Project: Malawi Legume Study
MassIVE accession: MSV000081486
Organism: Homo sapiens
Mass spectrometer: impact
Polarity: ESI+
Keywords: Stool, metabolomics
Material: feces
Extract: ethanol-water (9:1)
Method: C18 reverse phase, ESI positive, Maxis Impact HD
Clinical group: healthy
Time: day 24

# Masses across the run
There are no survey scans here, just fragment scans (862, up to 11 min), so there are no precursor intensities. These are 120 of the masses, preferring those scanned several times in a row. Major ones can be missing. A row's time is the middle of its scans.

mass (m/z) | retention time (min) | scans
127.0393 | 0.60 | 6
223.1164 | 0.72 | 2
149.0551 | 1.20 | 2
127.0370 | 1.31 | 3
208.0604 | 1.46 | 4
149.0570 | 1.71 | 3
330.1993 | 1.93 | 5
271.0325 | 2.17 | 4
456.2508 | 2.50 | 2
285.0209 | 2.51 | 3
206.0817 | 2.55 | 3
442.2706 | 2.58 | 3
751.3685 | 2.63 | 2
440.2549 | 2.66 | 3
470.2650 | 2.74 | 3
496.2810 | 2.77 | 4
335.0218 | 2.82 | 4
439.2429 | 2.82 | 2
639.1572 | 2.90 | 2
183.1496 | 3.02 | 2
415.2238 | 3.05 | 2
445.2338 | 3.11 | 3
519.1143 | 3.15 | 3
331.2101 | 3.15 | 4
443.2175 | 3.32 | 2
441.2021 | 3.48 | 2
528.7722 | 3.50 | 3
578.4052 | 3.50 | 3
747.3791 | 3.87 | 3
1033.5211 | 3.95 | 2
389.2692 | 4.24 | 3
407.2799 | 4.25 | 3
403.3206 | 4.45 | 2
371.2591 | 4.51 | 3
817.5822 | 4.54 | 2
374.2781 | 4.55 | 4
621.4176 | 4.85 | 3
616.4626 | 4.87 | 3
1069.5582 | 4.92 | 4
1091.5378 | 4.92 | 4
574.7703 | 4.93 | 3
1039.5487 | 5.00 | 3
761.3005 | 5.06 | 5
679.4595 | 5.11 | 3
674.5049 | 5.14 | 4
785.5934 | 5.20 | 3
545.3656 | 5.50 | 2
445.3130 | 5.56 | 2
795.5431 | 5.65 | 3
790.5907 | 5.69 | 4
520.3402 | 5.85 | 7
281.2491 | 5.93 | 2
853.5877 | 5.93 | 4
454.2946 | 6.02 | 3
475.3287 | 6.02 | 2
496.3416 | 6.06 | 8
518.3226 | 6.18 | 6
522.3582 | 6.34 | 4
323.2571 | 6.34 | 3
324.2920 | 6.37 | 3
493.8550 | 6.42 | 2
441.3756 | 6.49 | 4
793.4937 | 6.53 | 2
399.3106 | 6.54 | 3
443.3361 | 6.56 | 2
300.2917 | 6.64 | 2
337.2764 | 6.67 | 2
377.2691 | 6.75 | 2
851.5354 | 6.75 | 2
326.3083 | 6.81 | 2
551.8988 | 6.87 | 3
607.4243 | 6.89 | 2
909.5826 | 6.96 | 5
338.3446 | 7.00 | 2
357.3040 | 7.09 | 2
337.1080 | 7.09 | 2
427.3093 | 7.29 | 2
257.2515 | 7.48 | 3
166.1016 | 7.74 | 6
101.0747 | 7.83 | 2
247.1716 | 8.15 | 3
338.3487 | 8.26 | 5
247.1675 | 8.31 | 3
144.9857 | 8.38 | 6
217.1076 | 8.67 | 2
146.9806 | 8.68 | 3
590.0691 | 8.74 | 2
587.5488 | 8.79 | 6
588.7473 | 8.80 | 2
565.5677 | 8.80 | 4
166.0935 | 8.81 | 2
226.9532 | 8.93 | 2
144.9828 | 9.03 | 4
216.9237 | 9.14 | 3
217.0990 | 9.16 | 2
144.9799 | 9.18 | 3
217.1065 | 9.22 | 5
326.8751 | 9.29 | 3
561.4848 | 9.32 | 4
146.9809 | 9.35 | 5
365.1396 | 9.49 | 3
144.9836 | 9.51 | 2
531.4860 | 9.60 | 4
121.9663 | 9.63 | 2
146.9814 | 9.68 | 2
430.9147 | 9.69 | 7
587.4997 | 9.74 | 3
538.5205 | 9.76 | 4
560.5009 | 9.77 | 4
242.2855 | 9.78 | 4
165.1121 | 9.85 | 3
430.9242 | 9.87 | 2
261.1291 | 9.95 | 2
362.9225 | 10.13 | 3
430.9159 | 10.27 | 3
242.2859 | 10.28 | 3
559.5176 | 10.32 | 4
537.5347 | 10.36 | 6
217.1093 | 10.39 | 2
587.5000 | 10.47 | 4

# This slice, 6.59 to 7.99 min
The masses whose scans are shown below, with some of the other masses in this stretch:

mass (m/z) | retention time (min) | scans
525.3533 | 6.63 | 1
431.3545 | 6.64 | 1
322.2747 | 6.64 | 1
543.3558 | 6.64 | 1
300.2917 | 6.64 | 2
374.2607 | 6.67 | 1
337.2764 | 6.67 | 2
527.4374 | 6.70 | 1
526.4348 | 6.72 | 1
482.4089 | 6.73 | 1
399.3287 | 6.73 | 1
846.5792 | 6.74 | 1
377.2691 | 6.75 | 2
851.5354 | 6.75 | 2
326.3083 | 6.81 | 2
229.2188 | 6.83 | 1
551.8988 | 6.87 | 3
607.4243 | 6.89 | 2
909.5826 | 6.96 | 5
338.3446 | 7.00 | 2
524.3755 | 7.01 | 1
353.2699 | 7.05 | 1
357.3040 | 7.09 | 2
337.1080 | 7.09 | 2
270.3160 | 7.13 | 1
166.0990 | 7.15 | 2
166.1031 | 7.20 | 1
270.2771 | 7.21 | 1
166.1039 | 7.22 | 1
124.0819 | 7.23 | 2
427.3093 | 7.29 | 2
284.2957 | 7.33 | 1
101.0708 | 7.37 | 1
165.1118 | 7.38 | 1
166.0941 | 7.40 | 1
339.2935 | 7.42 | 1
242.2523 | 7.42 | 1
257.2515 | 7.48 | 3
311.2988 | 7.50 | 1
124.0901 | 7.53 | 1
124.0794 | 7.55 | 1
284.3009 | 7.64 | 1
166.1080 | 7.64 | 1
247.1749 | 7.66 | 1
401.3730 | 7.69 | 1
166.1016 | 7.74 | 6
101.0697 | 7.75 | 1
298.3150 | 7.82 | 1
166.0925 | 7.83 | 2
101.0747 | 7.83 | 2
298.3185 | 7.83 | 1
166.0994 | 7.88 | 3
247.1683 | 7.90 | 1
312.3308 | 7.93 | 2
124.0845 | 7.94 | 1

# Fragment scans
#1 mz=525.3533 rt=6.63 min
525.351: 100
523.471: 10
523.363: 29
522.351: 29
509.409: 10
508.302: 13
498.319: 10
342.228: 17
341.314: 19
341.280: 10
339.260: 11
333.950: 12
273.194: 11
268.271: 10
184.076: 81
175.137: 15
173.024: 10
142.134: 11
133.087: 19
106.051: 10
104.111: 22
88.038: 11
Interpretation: Small ions: 106.051 C3H8NO3+, 88.038 C3H6NO2+.

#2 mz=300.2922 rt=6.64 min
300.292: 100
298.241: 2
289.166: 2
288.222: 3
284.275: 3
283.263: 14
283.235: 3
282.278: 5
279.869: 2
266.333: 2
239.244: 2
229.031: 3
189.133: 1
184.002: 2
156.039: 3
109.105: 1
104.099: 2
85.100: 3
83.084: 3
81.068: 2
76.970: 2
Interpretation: [M+H]+ of C18H37NO2; a weak lead is Palmitoylethanolamide, CCCCCCCCCCCCCCCC(=O)NCCO or something close to it.

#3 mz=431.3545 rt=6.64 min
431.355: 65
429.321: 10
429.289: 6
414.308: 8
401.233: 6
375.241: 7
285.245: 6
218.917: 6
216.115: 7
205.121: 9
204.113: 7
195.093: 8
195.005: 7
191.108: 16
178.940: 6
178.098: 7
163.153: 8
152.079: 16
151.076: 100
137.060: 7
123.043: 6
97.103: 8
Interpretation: Ion formula probably C28H47O3+. A better scan would help confirm this. Confidence 0.88.
Fragment ions:
  137.060: C8H9O2+
  151.076: C9H11O2+
  191.108: C12H15O2+
  285.245: C17H33O3+ (loss of C11H14)
  431.355: precursor

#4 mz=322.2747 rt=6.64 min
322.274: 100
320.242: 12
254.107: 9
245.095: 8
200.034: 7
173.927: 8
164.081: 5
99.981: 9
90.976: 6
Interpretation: Comes out with scan 2, and the two masses fit one molecule, C18H37NO2, as [M+H]+ there and [M+Na]+ here. So this ion is probably C18H37NNaO2+.

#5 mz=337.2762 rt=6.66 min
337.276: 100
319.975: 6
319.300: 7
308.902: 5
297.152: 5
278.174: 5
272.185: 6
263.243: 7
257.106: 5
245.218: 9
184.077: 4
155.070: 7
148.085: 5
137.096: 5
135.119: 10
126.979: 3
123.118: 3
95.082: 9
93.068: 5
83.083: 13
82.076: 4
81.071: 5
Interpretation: Composition C21H37O3+; not identified further. A better scan would help confirm this.

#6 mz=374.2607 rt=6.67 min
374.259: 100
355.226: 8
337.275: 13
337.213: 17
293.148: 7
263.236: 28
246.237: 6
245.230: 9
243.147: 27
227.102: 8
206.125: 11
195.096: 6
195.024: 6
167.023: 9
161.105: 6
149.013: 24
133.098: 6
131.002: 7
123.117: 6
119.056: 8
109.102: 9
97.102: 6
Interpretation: Small ions: 123.117 C9H15+, 109.102 C8H13+, 97.102 C7H13+.

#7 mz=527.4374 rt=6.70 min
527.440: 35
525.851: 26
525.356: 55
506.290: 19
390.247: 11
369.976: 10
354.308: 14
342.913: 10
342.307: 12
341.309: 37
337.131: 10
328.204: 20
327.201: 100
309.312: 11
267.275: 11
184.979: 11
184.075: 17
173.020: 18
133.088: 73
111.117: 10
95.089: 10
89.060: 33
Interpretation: Small ions: 111.117 C8H15+, 89.060 C4H9O2+. Possible markers: 89.060 (polyethylene glycol unit).

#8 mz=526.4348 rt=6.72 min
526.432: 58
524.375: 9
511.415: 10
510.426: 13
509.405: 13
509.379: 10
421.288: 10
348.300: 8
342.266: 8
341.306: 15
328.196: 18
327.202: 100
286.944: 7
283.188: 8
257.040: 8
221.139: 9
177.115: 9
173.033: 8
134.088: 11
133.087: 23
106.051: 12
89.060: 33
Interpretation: Small ions: 106.051 C3H8NO3+, 89.060 C4H9O2+. Possible markers: 89.060 (polyethylene glycol unit).

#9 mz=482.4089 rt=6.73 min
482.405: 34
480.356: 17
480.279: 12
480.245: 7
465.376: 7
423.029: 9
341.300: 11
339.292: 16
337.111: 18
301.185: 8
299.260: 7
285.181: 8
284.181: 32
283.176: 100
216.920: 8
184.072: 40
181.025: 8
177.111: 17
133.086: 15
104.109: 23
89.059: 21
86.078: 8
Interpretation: Small ions: 89.059 C4H9O2+. Possible markers: 89.059 (polyethylene glycol unit).

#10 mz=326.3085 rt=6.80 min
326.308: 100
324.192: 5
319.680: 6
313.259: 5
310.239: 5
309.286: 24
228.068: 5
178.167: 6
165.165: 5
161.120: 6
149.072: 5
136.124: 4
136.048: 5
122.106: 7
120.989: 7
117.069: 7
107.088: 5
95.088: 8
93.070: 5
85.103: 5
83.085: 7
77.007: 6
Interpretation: Ion formula probably C20H40NO2+. A better scan would help confirm this.

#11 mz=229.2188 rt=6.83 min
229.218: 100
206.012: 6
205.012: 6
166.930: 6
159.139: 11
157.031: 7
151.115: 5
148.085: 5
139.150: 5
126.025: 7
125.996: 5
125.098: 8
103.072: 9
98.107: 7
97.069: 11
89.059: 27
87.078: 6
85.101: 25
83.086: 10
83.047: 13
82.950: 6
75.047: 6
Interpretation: Small ions: 159.139 C9H19O2+, 83.086 C6H11+.

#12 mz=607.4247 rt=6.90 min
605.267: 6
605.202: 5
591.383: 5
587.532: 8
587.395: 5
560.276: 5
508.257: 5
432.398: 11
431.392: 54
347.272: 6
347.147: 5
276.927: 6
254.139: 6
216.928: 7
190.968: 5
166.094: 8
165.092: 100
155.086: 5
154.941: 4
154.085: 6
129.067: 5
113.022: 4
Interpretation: Ion formula probably C35H59O8+. A better scan would help confirm this. Confidence 0.89.
Fragment ions:
  113.022: C5H5O3+
  155.086: C12H11+
  165.092: C10H13O2+

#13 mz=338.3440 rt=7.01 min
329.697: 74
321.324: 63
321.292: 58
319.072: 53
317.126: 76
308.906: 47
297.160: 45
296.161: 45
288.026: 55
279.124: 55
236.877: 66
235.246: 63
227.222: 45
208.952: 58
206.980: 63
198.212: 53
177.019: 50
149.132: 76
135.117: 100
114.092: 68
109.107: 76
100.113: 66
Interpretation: Ion formula probably C22H44NO+. A better scan would help confirm this.

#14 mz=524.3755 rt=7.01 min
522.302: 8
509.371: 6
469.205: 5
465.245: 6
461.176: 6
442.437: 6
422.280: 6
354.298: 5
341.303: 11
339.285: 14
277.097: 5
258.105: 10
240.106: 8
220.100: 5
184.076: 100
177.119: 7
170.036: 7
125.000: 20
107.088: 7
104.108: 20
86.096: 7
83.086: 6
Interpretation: Small ions: 104.108 C5H14NO+, 86.096 C5H12N+, 83.086 C6H11+. Possible markers: 104.108 (choline). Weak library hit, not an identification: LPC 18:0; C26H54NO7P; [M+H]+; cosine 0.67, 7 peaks.

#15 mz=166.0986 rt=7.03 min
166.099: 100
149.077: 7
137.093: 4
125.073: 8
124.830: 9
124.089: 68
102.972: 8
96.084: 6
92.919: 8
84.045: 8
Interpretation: Neutral losses: C2H2O to 124.089. Small ions: 84.045 C4H6NO+.

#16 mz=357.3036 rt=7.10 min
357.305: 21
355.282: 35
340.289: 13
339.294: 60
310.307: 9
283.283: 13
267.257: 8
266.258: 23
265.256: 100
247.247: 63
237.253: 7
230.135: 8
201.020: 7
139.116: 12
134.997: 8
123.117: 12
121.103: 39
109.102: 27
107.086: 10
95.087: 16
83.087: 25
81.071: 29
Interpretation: Composition C21H41O4+; not identified further.

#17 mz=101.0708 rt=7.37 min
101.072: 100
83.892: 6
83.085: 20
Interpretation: Ion formula probably C4H9N2O+. A better scan would help confirm this.

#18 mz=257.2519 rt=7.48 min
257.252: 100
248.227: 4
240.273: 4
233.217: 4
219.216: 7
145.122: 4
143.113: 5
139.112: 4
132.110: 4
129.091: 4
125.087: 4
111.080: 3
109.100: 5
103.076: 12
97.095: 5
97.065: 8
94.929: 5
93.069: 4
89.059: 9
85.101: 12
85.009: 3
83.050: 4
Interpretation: No confident match or formula.

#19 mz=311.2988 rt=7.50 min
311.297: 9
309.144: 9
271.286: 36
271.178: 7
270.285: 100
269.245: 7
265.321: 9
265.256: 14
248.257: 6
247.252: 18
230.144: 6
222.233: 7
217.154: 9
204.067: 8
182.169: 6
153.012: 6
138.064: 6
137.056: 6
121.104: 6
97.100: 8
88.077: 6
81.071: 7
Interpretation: Neutral losses: C2H6O to 265.256. Small ions: 97.100 C7H13+.

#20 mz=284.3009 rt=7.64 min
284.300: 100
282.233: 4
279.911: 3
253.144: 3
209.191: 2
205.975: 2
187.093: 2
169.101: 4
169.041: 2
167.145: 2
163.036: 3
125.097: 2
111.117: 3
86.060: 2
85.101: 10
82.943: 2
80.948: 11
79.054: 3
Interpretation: Small ions: 79.054 C6H7+.

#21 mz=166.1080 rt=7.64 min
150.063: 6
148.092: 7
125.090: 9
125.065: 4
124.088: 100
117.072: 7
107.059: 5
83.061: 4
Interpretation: Unassigned.

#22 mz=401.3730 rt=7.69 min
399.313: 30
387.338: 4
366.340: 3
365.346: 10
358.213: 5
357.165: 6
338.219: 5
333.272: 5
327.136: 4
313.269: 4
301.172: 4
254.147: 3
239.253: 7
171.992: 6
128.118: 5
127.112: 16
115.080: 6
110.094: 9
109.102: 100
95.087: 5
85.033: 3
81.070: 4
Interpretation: Small ions: 109.102 C8H13+. Ranked ion formulas (unconfirmed): C23H49N2O3+ 0.08.

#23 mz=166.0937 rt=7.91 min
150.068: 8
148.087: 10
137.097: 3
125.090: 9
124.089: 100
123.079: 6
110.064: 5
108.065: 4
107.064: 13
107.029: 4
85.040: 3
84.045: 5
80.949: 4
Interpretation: Ion formula probably C10H13O2+. What was isolated is the M+1 isotope of that ion. Confidence 0.73.

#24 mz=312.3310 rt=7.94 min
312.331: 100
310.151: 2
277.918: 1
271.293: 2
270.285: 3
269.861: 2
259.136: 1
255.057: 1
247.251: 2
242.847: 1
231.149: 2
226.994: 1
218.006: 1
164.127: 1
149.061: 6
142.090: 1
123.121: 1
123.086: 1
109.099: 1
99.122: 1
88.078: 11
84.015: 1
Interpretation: Neutral losses: C3H6 to 270.285.

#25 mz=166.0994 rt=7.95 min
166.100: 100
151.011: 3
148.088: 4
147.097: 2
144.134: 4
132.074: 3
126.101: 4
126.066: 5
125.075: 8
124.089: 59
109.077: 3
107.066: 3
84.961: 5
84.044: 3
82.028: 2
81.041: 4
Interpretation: Neutral losses: C2H2O to 124.089. Small ions: 109.077 C6H9N2+. Ranked ion formulas (unconfirmed): C6H17NO2P+ 0.13.

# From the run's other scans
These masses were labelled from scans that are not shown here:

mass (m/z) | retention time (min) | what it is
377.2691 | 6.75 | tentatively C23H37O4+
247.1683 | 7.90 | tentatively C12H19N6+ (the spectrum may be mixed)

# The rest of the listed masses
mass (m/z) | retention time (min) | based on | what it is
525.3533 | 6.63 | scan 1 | not assigned
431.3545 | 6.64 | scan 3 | tentatively C28H47O3+
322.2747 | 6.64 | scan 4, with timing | probably [M+Na]+ of the molecule that gives 300.2917 (tentatively Palmitoylethanolamide or an isomer)
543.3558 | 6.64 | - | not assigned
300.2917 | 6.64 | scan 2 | tentatively Palmitoylethanolamide or an isomer, C18H37NO2 [M+H]+
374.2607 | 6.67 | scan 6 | not assigned
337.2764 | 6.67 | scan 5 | probably C21H37O3+
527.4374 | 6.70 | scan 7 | not assigned
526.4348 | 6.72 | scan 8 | not assigned
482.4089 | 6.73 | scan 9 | not assigned
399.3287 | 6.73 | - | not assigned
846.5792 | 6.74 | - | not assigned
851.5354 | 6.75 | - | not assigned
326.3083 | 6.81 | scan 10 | tentatively C20H40NO2+
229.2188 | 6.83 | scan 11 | not assigned
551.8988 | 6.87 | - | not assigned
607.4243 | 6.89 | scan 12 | tentatively C35H59O8+
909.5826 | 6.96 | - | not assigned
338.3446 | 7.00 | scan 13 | tentatively C22H44NO+
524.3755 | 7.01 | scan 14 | not assigned
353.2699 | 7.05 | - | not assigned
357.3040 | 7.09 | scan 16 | probably C21H41O4+
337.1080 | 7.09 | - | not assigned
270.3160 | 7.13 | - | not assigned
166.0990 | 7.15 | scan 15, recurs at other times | not assigned (perhaps background, or a peak's tail)
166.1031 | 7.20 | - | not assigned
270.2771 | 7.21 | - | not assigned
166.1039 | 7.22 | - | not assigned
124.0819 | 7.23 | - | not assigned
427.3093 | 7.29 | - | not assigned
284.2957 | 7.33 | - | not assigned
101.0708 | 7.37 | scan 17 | tentatively C4H9N2O+
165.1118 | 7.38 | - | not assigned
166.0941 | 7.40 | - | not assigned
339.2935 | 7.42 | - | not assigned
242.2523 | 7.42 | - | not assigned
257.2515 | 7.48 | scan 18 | not assigned
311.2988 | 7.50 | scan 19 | not assigned
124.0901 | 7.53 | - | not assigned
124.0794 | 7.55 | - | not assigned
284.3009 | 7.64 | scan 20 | not assigned
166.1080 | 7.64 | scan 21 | not assigned
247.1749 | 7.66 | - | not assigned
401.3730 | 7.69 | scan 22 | not assigned
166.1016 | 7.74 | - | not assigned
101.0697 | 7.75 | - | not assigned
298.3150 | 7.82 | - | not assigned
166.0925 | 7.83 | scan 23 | perhaps an isotope peak of C10H13O2+
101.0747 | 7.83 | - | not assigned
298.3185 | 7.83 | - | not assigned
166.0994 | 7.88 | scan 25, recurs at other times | not assigned (perhaps background, or a peak's tail)
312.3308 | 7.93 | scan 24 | not assigned
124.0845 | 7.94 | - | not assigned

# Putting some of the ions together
- At 6.64 min, 2 masses probably come from one molecule, tentatively Palmitoylethanolamide or an isomer (C18H37NO2): 300.2917 [M+H]+ and 322.2747 [M+Na]+.